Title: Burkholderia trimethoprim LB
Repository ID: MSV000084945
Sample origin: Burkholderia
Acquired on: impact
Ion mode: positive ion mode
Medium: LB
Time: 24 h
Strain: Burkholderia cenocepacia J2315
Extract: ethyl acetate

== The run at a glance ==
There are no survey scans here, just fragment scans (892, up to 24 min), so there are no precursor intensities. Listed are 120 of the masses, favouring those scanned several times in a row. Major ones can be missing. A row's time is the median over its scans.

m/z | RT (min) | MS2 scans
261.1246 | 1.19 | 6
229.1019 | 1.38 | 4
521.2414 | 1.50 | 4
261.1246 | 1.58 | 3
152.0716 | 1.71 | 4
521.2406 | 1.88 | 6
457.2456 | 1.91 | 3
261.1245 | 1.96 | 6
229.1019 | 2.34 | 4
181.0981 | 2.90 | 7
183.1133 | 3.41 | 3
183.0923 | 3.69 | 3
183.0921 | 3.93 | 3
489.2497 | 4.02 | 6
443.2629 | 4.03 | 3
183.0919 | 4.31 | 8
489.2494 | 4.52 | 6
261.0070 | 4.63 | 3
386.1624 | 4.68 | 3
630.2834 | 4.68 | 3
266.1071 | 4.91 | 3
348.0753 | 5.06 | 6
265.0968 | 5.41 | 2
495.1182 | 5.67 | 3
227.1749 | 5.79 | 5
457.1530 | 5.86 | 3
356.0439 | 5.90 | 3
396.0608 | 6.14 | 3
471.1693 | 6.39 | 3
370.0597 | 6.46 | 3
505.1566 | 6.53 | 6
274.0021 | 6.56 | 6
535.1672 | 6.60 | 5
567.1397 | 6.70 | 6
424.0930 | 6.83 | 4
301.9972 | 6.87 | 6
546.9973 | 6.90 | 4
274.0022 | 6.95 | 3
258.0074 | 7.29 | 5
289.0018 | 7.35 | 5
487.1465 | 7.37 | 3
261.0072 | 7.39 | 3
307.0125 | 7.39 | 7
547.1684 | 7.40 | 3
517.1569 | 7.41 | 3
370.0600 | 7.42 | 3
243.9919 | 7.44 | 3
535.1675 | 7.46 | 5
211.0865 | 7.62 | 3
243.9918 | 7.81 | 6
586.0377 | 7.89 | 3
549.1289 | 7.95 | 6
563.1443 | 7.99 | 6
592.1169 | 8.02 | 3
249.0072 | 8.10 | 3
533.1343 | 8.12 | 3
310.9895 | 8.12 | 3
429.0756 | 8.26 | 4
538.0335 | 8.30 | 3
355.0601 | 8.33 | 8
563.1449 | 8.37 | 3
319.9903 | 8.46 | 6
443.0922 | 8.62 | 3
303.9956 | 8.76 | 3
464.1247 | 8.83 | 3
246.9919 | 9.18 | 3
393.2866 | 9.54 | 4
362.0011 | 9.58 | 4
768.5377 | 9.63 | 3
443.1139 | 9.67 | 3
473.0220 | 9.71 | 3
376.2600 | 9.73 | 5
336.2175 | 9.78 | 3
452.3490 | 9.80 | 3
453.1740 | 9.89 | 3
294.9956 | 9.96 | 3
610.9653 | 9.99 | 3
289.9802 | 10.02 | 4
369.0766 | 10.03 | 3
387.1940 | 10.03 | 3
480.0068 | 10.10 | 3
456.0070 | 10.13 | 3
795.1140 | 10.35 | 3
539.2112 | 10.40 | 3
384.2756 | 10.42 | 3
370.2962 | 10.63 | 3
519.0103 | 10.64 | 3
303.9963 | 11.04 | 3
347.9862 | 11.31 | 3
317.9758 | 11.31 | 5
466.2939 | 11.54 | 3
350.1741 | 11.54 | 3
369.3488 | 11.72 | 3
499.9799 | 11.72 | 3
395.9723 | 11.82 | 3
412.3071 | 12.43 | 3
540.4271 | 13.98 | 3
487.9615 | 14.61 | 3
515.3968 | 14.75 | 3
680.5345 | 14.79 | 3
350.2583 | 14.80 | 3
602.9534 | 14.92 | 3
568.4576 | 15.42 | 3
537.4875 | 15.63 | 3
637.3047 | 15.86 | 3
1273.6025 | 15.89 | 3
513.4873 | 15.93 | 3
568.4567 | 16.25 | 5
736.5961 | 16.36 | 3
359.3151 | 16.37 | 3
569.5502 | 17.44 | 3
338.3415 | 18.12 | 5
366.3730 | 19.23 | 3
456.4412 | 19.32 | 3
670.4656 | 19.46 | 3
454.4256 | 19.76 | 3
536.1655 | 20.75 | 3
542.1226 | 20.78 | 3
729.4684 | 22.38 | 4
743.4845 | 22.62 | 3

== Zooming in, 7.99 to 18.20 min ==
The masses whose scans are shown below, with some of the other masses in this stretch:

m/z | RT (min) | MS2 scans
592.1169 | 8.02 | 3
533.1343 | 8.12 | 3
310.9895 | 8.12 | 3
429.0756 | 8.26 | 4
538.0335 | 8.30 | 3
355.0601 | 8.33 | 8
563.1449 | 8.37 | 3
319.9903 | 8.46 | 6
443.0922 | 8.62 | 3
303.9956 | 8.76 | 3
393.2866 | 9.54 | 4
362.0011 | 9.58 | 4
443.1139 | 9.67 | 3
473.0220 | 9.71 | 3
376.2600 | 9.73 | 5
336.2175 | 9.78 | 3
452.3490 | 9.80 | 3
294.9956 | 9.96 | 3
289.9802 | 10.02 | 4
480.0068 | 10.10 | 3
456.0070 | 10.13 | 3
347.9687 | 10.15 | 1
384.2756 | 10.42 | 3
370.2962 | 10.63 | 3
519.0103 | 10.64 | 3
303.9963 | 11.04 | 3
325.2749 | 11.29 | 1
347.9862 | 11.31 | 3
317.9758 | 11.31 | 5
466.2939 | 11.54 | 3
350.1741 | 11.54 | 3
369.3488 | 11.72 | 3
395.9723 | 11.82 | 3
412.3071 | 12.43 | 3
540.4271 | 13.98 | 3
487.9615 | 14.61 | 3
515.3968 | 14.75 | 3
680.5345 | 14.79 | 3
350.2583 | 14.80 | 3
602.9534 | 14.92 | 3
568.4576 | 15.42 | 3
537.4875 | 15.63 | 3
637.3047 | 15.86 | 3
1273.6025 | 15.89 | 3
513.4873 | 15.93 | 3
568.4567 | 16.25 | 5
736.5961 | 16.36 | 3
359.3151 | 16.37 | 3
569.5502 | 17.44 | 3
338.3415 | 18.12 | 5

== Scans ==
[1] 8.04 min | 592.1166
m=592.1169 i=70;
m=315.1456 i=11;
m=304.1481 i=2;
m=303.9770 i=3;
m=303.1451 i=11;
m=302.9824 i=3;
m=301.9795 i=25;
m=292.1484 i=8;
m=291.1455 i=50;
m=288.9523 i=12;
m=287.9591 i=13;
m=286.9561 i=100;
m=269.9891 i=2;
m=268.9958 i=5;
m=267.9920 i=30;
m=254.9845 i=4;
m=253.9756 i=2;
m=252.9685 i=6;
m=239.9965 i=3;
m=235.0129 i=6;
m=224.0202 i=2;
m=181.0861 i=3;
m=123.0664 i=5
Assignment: Formula candidates: C23H30NO13S2+, score 0.09; C26H26NO13S+, score 0.08. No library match.

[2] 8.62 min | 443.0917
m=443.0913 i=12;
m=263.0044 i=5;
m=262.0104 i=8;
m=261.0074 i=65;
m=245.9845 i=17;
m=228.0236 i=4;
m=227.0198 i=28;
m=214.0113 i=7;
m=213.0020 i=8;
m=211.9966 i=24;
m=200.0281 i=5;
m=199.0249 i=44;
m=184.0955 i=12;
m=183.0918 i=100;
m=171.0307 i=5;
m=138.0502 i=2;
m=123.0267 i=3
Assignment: Formula candidates: C21H19N2O7S+, score 0.09. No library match.

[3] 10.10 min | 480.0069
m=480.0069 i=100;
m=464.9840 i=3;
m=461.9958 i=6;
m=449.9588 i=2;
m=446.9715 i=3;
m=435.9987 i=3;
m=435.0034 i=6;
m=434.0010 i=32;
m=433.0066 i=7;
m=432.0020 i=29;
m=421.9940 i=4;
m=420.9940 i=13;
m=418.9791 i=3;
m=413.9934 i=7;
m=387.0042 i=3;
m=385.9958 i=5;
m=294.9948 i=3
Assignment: Reads as metal adduct ion.

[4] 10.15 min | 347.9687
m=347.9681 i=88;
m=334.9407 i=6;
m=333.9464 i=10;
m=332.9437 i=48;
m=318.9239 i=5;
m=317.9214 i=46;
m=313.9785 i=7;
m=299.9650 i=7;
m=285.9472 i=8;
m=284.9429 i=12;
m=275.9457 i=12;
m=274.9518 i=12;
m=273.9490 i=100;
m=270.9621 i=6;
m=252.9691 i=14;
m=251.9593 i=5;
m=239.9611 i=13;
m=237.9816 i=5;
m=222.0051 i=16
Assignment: Reads as inorganic or metal-containing ion.

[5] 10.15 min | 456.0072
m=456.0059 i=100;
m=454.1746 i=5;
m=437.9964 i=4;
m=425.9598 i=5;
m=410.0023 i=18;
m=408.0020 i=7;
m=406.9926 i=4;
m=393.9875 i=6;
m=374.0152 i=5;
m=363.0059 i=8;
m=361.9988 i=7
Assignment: Losses from the precursor: H2O to 437.9964, CH2O2 to 410.0023, CH4S to 408.0020. Formula candidates: C16H10NO15+, score 0.41; C11H15NNaO15S+, score 0.12; C13H14NO15S+, score 0.09. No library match.

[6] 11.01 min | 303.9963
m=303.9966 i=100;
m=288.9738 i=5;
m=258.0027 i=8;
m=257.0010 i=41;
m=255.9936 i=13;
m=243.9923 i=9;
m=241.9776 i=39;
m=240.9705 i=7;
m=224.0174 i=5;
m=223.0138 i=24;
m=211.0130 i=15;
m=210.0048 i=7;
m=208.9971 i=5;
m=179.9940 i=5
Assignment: Losses from the precursor: CH4S to 255.9936. Formula candidates: C10H10NO6S2+, score 0.09. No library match.

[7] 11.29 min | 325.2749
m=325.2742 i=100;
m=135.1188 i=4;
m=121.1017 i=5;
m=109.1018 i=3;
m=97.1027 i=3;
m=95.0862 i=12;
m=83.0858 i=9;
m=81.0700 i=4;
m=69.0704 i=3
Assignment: Ion C20H37O3+, likely [M+H-H2O]+ of C20H38O4; structure open. Likely class: Glycerolipids.
Peak assignments: 69.0704: C5H9+; 81.0700: C6H9+; 83.0858: C6H11+; 95.0862: C7H11+; 97.1027: C7H13+; 109.1018: C8H13+; 121.1017: C9H13+; 325.2742: C20H37O3+ precursor

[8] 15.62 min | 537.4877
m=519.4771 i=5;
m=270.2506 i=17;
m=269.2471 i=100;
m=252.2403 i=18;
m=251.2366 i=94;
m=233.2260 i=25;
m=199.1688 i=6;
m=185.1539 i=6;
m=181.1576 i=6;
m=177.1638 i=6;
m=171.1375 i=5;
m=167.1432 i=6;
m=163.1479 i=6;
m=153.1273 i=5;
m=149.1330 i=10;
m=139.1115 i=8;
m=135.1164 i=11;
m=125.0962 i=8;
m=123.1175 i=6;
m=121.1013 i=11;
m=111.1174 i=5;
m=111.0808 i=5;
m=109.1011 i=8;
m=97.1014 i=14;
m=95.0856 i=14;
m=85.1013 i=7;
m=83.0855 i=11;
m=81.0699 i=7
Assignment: Ion formula C34H65O4+; adduct and structure open. Likely class: Fatty Acyls.
Peak assignments: 81.0699: C6H9+; 83.0855: C6H11+; 85.1013: C6H13+; 95.0856: C7H11+; 97.1014: C7H13+; 109.1011: C8H13+; 111.0808: C7H11O+; 111.1174: C8H15+; 121.1013: C9H13+; 123.1175: C9H15+; 125.0962: C8H13O+; 135.1164: C10H15+; 139.1115: C9H15O+; 149.1330: C11H17+; 153.1273: C10H17O+; 163.1479: C12H19+; 167.1432: C11H19O+; 171.1375: C10H19O2+; 177.1638: C13H21+; 181.1576: C12H21O+; 185.1539: C11H21O2+; 199.1688: C12H23O2+; 233.2260: C17H29+; 251.2366: C17H31O+; 269.2471: C17H33O2+; 519.4771: C34H63O3+ (loss of H2O)

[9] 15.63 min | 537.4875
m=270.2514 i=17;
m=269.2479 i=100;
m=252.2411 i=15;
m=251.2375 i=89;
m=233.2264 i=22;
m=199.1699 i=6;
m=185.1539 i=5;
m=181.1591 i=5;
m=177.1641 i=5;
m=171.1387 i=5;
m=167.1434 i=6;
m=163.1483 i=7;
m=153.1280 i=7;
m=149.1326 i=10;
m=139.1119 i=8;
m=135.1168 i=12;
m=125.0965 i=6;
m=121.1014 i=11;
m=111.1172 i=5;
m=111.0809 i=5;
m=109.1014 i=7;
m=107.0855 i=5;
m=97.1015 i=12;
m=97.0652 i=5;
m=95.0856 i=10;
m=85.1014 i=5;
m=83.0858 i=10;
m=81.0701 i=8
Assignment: Ion formula C34H65O4+; adduct and structure open. Likely class: Fatty Acyls.
Peak assignments: 81.0701: C6H9+; 83.0858: C6H11+; 85.1014: C6H13+; 95.0856: C7H11+; 97.0652: C6H9O+; 97.1015: C7H13+; 107.0855: C8H11+; 109.1014: C8H13+; 111.0809: C7H11O+; 111.1172: C8H15+; 121.1014: C9H13+; 125.0965: C8H13O+; 135.1168: C10H15+; 139.1119: C9H15O+; 149.1326: C11H17+; 153.1280: C10H17O+; 163.1483: C12H19+; 167.1434: C11H19O+; 171.1387: C10H19O2+; 177.1641: C13H21+; 181.1591: C12H21O+; 185.1539: C11H21O2+; 199.1699: C12H23O2+; 233.2264: C17H29+; 251.2375: C17H31O+; 269.2479: C17H33O2+

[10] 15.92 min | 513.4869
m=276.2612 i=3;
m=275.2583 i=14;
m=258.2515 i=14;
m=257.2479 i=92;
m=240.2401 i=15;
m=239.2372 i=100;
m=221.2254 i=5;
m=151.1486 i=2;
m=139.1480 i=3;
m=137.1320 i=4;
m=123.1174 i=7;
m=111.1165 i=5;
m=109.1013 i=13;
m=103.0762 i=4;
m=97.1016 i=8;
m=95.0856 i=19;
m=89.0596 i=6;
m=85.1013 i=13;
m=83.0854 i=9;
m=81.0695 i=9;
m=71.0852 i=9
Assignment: Ion formula C32H65O4+; adduct and structure open.
Peak assignments: 71.0852: C5H11+; 81.0695: C6H9+; 83.0854: C6H11+; 85.1013: C6H13+; 95.0856: C7H11+; 97.1016: C7H13+; 109.1013: C8H13+; 111.1165: C8H15+; 123.1174: C9H15+; 221.2254: C16H29+; 239.2372: C16H31O+; 257.2479: C16H33O2+; 275.2583: C16H35O3+

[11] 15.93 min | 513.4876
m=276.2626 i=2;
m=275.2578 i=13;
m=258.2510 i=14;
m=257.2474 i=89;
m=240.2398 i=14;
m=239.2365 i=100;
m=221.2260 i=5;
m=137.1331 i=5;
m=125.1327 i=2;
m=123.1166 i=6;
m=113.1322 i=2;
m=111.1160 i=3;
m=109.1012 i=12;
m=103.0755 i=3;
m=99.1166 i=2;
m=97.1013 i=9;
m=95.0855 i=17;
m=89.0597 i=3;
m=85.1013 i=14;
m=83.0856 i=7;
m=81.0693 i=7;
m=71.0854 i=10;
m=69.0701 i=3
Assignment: Ion formula C32H65O4+; adduct and structure open. Likely class: Fatty Acyls.
Peak assignments: 71.0854: C5H11+; 81.0693: C6H9+; 83.0856: C6H11+; 85.1013: C6H13+; 95.0855: C7H11+; 97.1013: C7H13+; 109.1012: C8H13+; 123.1166: C9H15+; 137.1331: C10H17+; 221.2260: C16H29+; 239.2365: C16H31O+; 257.2474: C16H33O2+; 275.2578: C16H35O3+

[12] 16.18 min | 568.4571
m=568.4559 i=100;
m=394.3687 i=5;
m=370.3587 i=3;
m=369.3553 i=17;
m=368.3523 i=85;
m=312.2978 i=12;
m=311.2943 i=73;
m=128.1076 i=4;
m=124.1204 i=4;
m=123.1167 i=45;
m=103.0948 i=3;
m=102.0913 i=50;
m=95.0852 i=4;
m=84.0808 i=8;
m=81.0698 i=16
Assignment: Ion C33H62NO6+, likely [M+H]+ of C33H61NO6; structure open. Likely class: Fatty Acyls.
Candidates for C33H61NO6 [M+H]+, with the chance of each: CCCCCCCCCCCCCCCCCC(=O)OCCN1C(C)(C)CC(OC(=O)CCC(=O)O)CC1(C)C (in silico): 0.22; something else: 0.78
Peak assignments: 81.0698: C6H9+; 84.0808: C5H10N+; 95.0852: C7H11+; 102.0913: C5H12NO+; 123.1167: C9H15+; 128.1076: C7H14NO+; 311.2943: C20H39O2+; 368.3523: C23H46NO2+; 394.3687: C25H48NO2+; 568.4559: C33H62NO6+ precursor

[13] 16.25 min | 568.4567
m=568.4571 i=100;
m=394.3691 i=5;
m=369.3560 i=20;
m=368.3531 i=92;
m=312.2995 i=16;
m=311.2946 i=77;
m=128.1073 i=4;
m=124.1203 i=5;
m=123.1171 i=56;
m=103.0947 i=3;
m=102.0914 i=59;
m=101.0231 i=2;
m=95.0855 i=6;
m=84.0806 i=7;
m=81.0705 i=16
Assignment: Ion C33H62NO6+, likely [M+H]+ of C33H61NO6; structure open. Likely class: Fatty Acyls.
Candidates for C33H61NO6 [M+H]+, with the chance of each: CCCCCCCCCCCCCCCCCC(=O)OCCN1C(C)(C)CC(OC(=O)CCC(=O)O)CC1(C)C (in silico): 0.22; something else: 0.78
Peak assignments: 81.0705: C6H9+; 84.0806: C5H10N+; 95.0855: C7H11+; 102.0914: C5H12NO+; 123.1171: C9H15+; 128.1073: C7H14NO+; 311.2946: C20H39O2+; 368.3531: C23H46NO2+; 394.3691: C25H48NO2+; 568.4571: C33H62NO6+ precursor

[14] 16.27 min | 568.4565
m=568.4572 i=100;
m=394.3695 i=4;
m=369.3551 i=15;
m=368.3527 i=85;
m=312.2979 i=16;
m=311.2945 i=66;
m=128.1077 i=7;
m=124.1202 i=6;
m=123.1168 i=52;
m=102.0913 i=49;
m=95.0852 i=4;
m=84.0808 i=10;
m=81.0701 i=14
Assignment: Ion C33H62NO6+, likely [M+H]+ of C33H61NO6; structure open. Likely class: Fatty Acyls.
Candidates for C33H61NO6 [M+H]+, with the chance of each: CCCCCCCCCCCCCCCCCC(=O)OCCN1C(C)(C)CC(OC(=O)CCC(=O)O)CC1(C)C (in silico): 0.22; something else: 0.78
Peak assignments: 81.0701: C6H9+; 84.0808: C5H10N+; 95.0852: C7H11+; 102.0913: C5H12NO+; 123.1168: C9H15+; 128.1077: C7H14NO+; 311.2945: C20H39O2+; 368.3527: C23H46NO2+; 394.3695: C25H48NO2+; 568.4572: C33H62NO6+ precursor

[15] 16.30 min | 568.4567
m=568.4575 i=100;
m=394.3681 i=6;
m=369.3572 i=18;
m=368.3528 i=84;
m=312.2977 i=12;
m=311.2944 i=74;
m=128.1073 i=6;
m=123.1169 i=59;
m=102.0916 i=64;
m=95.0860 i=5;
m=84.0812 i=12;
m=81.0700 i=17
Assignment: Ion C33H62NO6+, likely [M+H]+ of C33H61NO6; structure open.
Candidates for C33H61NO6 [M+H]+, with the chance of each: CCCCCCCCCCCCCCCCCC(=O)OCCN1C(C)(C)CC(OC(=O)CCC(=O)O)CC1(C)C (in silico): 0.22; something else: 0.78
Peak assignments: 81.0700: C6H9+; 84.0812: C5H10N+; 95.0860: C7H11+; 102.0916: C5H12NO+; 123.1169: C9H15+; 128.1073: C7H14NO+; 311.2944: C20H39O2+; 368.3528: C23H46NO2+; 394.3681: C25H48NO2+; 568.4575: C33H62NO6+ precursor

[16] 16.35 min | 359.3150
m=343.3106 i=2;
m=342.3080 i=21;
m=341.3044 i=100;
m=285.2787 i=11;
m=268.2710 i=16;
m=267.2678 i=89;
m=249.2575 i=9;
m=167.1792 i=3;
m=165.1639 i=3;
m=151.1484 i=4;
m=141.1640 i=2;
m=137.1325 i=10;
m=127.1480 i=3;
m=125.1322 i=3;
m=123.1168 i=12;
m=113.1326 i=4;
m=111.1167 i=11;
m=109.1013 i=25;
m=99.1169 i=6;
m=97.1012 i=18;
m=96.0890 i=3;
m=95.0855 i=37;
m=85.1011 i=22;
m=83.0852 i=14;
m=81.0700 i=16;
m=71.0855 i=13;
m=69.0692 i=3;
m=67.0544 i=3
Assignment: C21H42O4, [M+H]+: MG 18:0 or an isomer (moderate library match). The spectrum gives chain length, not branching or attachment site.
Peak assignments: 67.0544: C5H7+; 69.0692: C5H9+; 71.0855: C5H11+; 81.0700: C6H9+; 83.0852: C6H11+; 85.1011: C6H13+; 95.0855: C7H11+; 97.1012: C7H13+; 99.1169: C7H15+; 109.1013: C8H13+; 111.1167: C8H15+; 123.1168: C9H15+; 125.1322: C9H17+; 137.1325: C10H17+; 151.1484: C11H19+; 165.1639: C12H21+; 249.2575: C18H33+; 267.2678: C18H35O+ (loss of C3H8O3); 285.2787: C18H37O2+ (loss of C3H6O2); 341.3044: C21H41O3+ (loss of H2O)

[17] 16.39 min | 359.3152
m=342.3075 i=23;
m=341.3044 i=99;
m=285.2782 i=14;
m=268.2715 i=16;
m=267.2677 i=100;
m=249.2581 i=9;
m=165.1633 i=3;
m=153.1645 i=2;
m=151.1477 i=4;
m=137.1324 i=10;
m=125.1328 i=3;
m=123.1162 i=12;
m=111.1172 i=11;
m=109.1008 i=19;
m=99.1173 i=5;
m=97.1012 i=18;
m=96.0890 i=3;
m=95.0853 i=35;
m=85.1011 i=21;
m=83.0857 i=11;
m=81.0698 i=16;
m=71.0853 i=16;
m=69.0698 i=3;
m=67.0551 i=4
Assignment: Tentative: MG 18:0 (C21H42O4, [M+H]+). Branching and the place of the chain on the backbone are not determined. Class: monoacylglycerol.
Peak assignments: 67.0551: C5H7+; 69.0698: C5H9+; 71.0853: C5H11+; 81.0698: C6H9+; 83.0857: C6H11+; 85.1011: C6H13+; 95.0853: C7H11+; 97.1012: C7H13+; 99.1173: C7H15+; 109.1008: C8H13+; 111.1172: C8H15+; 123.1162: C9H15+; 125.1328: C9H17+; 137.1324: C10H17+; 151.1477: C11H19+; 165.1633: C12H21+; 249.2581: C18H33+; 267.2677: C18H35O+ (loss of C3H8O3); 285.2782: C18H37O2+ (loss of C3H6O2); 341.3044: C21H41O3+ (loss of H2O)

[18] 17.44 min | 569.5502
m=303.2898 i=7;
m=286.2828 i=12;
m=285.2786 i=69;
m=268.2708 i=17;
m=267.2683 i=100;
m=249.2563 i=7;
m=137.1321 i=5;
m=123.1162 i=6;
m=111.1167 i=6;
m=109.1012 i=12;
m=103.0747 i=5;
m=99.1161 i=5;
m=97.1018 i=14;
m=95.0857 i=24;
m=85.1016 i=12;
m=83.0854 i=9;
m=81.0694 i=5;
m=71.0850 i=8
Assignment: Ion formula C36H73O4+; adduct and structure open.
Peak assignments: 71.0850: C5H11+; 81.0694: C6H9+; 83.0854: C6H11+; 85.1016: C6H13+; 95.0857: C7H11+; 97.1018: C7H13+; 99.1161: C7H15+; 103.0747: C5H11O2+; 109.1012: C8H13+; 111.1167: C8H15+; 123.1162: C9H15+; 137.1321: C10H17+; 249.2563: C18H33+; 267.2683: C18H35O+; 285.2786: C18H37O2+; 303.2898: C18H39O3+

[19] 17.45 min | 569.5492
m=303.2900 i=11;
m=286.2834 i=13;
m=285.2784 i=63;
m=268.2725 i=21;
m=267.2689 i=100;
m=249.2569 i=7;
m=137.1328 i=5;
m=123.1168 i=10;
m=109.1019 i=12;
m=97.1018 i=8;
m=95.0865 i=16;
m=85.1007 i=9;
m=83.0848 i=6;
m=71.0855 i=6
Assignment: Ion formula C36H73O4+; adduct and structure open.
Peak assignments: 71.0855: C5H11+; 83.0848: C6H11+; 85.1007: C6H13+; 95.0865: C7H11+; 97.1018: C7H13+; 109.1019: C8H13+; 123.1168: C9H15+; 137.1328: C10H17+; 249.2569: C18H33+; 267.2689: C18H35O+; 285.2784: C18H37O2+; 303.2900: C18H39O3+

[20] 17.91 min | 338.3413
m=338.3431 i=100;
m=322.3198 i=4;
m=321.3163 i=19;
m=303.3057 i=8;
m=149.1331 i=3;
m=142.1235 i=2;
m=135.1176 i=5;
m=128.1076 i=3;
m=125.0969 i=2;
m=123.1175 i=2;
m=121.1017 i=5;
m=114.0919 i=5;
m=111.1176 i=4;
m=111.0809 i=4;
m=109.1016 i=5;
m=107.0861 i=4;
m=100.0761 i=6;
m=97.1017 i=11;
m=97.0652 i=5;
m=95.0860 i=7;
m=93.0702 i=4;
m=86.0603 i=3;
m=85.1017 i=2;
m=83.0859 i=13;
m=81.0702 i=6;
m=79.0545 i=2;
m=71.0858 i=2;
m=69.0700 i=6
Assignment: [M+H]+ of FA 22:1 amide, C22H43NO; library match, given at the level the spectrum supports. The chain is known only by its carbons and double bonds.
Peak assignments: 81.0702: C6H9+; 83.0859: C6H11+; 85.1017: C6H13+; 86.0603: C4H8NO+; 93.0702: C7H9+; 95.0860: C7H11+; 97.0652: C6H9O+; 97.1017: C7H13+; 100.0761: C5H10NO+; 107.0861: C8H11+; 109.1016: C8H13+; 111.0809: C7H11O+; 111.1176: C8H15+; 114.0919: C6H12NO+; 121.1017: C9H13+; 123.1175: C9H15+; 125.0969: C8H13O+; 128.1076: C7H14NO+; 135.1176: C10H15+; 142.1235: C8H16NO+; 149.1331: C11H17+; 303.3057: C22H39+ (loss of H2O + NH3); 321.3163: C22H41O+ (loss of NH3); 338.3431: C22H44NO+ precursor

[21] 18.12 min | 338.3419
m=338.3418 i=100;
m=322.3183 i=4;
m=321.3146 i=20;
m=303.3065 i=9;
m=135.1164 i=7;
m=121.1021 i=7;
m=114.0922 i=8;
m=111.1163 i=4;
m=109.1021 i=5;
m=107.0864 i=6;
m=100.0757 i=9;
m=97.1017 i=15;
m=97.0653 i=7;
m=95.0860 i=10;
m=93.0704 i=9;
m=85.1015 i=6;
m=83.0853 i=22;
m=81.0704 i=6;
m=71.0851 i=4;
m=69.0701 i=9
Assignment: FA 22:1 amide, C22H43NO, [M+H]+ (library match). (fatty acid amide).
Peak assignments: 69.0701: C5H9+; 71.0851: C5H11+; 81.0704: C6H9+; 83.0853: C6H11+; 93.0704: C7H9+; 95.0860: C7H11+; 97.1017: C7H13+; 100.0757: C5H10NO+; 107.0864: C8H11+; 109.1021: C8H13+; 111.1163: C8H15+; 114.0922: C6H12NO+; 121.1021: C9H13+; 135.1164: C10H15+; 303.3065: C22H39+ (loss of H2O + NH3); 321.3146: C22H41O+ (loss of NH3); 338.3418: C22H44NO+ precursor

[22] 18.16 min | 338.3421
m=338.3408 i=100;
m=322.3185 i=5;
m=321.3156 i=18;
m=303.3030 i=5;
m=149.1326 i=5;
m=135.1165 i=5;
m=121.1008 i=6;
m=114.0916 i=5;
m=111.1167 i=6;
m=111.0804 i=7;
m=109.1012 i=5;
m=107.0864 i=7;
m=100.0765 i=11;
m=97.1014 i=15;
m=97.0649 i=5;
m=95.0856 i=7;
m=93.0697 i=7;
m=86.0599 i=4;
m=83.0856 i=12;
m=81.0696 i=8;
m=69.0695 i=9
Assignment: Level 3: C22H43NO | [M+H]+ | FA 22:1 amide or isomer.
Peak assignments: 69.0695: C5H9+; 81.0696: C6H9+; 83.0856: C6H11+; 93.0697: C7H9+; 95.0856: C7H11+; 97.1014: C7H13+; 100.0765: C5H10NO+; 107.0864: C8H11+; 109.1012: C8H13+; 111.1167: C8H15+; 114.0916: C6H12NO+; 121.1008: C9H13+; 135.1165: C10H15+; 149.1326: C11H17+; 303.3030: C22H39+ (loss of H2O + NH3); 321.3156: C22H41O+ (loss of NH3); 338.3408: C22H44NO+ precursor

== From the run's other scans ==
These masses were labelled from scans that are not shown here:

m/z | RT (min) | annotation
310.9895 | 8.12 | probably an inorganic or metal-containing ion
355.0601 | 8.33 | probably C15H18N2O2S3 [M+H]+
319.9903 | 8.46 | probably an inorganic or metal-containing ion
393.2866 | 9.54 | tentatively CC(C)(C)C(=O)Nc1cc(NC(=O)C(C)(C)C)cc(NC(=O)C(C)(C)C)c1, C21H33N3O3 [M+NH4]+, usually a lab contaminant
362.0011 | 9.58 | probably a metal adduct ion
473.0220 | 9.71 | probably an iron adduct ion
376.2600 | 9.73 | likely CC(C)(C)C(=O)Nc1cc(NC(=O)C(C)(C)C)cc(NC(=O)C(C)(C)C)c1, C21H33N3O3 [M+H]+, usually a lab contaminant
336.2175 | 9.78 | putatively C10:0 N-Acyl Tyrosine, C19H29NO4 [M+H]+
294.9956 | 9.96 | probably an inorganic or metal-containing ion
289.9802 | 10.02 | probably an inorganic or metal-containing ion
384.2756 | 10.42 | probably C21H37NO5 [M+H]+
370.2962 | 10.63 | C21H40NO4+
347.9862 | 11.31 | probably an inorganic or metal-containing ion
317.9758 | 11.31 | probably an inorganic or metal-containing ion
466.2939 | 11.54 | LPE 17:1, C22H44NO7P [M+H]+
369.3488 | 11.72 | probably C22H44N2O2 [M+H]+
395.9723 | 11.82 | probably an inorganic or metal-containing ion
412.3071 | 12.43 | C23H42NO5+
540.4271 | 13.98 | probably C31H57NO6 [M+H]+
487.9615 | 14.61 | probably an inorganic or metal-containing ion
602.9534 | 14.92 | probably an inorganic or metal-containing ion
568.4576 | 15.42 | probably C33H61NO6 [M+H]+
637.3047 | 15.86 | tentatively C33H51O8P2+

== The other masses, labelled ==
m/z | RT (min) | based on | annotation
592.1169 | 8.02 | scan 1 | not assigned
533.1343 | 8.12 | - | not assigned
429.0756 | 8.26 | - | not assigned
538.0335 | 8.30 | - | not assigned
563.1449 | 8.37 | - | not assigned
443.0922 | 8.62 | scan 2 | not assigned
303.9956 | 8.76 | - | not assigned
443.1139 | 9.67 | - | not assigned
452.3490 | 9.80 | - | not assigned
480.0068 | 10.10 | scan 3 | probably a metal adduct ion
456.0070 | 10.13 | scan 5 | not assigned
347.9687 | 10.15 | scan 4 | probably an inorganic or metal-containing ion
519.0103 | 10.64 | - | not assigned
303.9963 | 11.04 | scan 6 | not assigned
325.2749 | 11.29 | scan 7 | probably C20H38O4 [M+H-H2O]+
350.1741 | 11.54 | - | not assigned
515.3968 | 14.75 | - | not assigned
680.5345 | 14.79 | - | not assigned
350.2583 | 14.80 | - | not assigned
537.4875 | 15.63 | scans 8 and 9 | C34H65O4+
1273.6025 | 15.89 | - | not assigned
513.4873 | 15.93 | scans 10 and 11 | C32H65O4+
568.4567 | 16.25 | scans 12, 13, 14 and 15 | probably C33H61NO6 [M+H]+
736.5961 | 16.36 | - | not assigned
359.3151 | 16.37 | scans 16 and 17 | tentatively MG 18:0 or an isomer, C21H42O4 [M+H]+
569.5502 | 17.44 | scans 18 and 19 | C36H73O4+
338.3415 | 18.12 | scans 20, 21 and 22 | putatively FA 22:1 amide, C22H43NO [M+H]+, usually a lab contaminant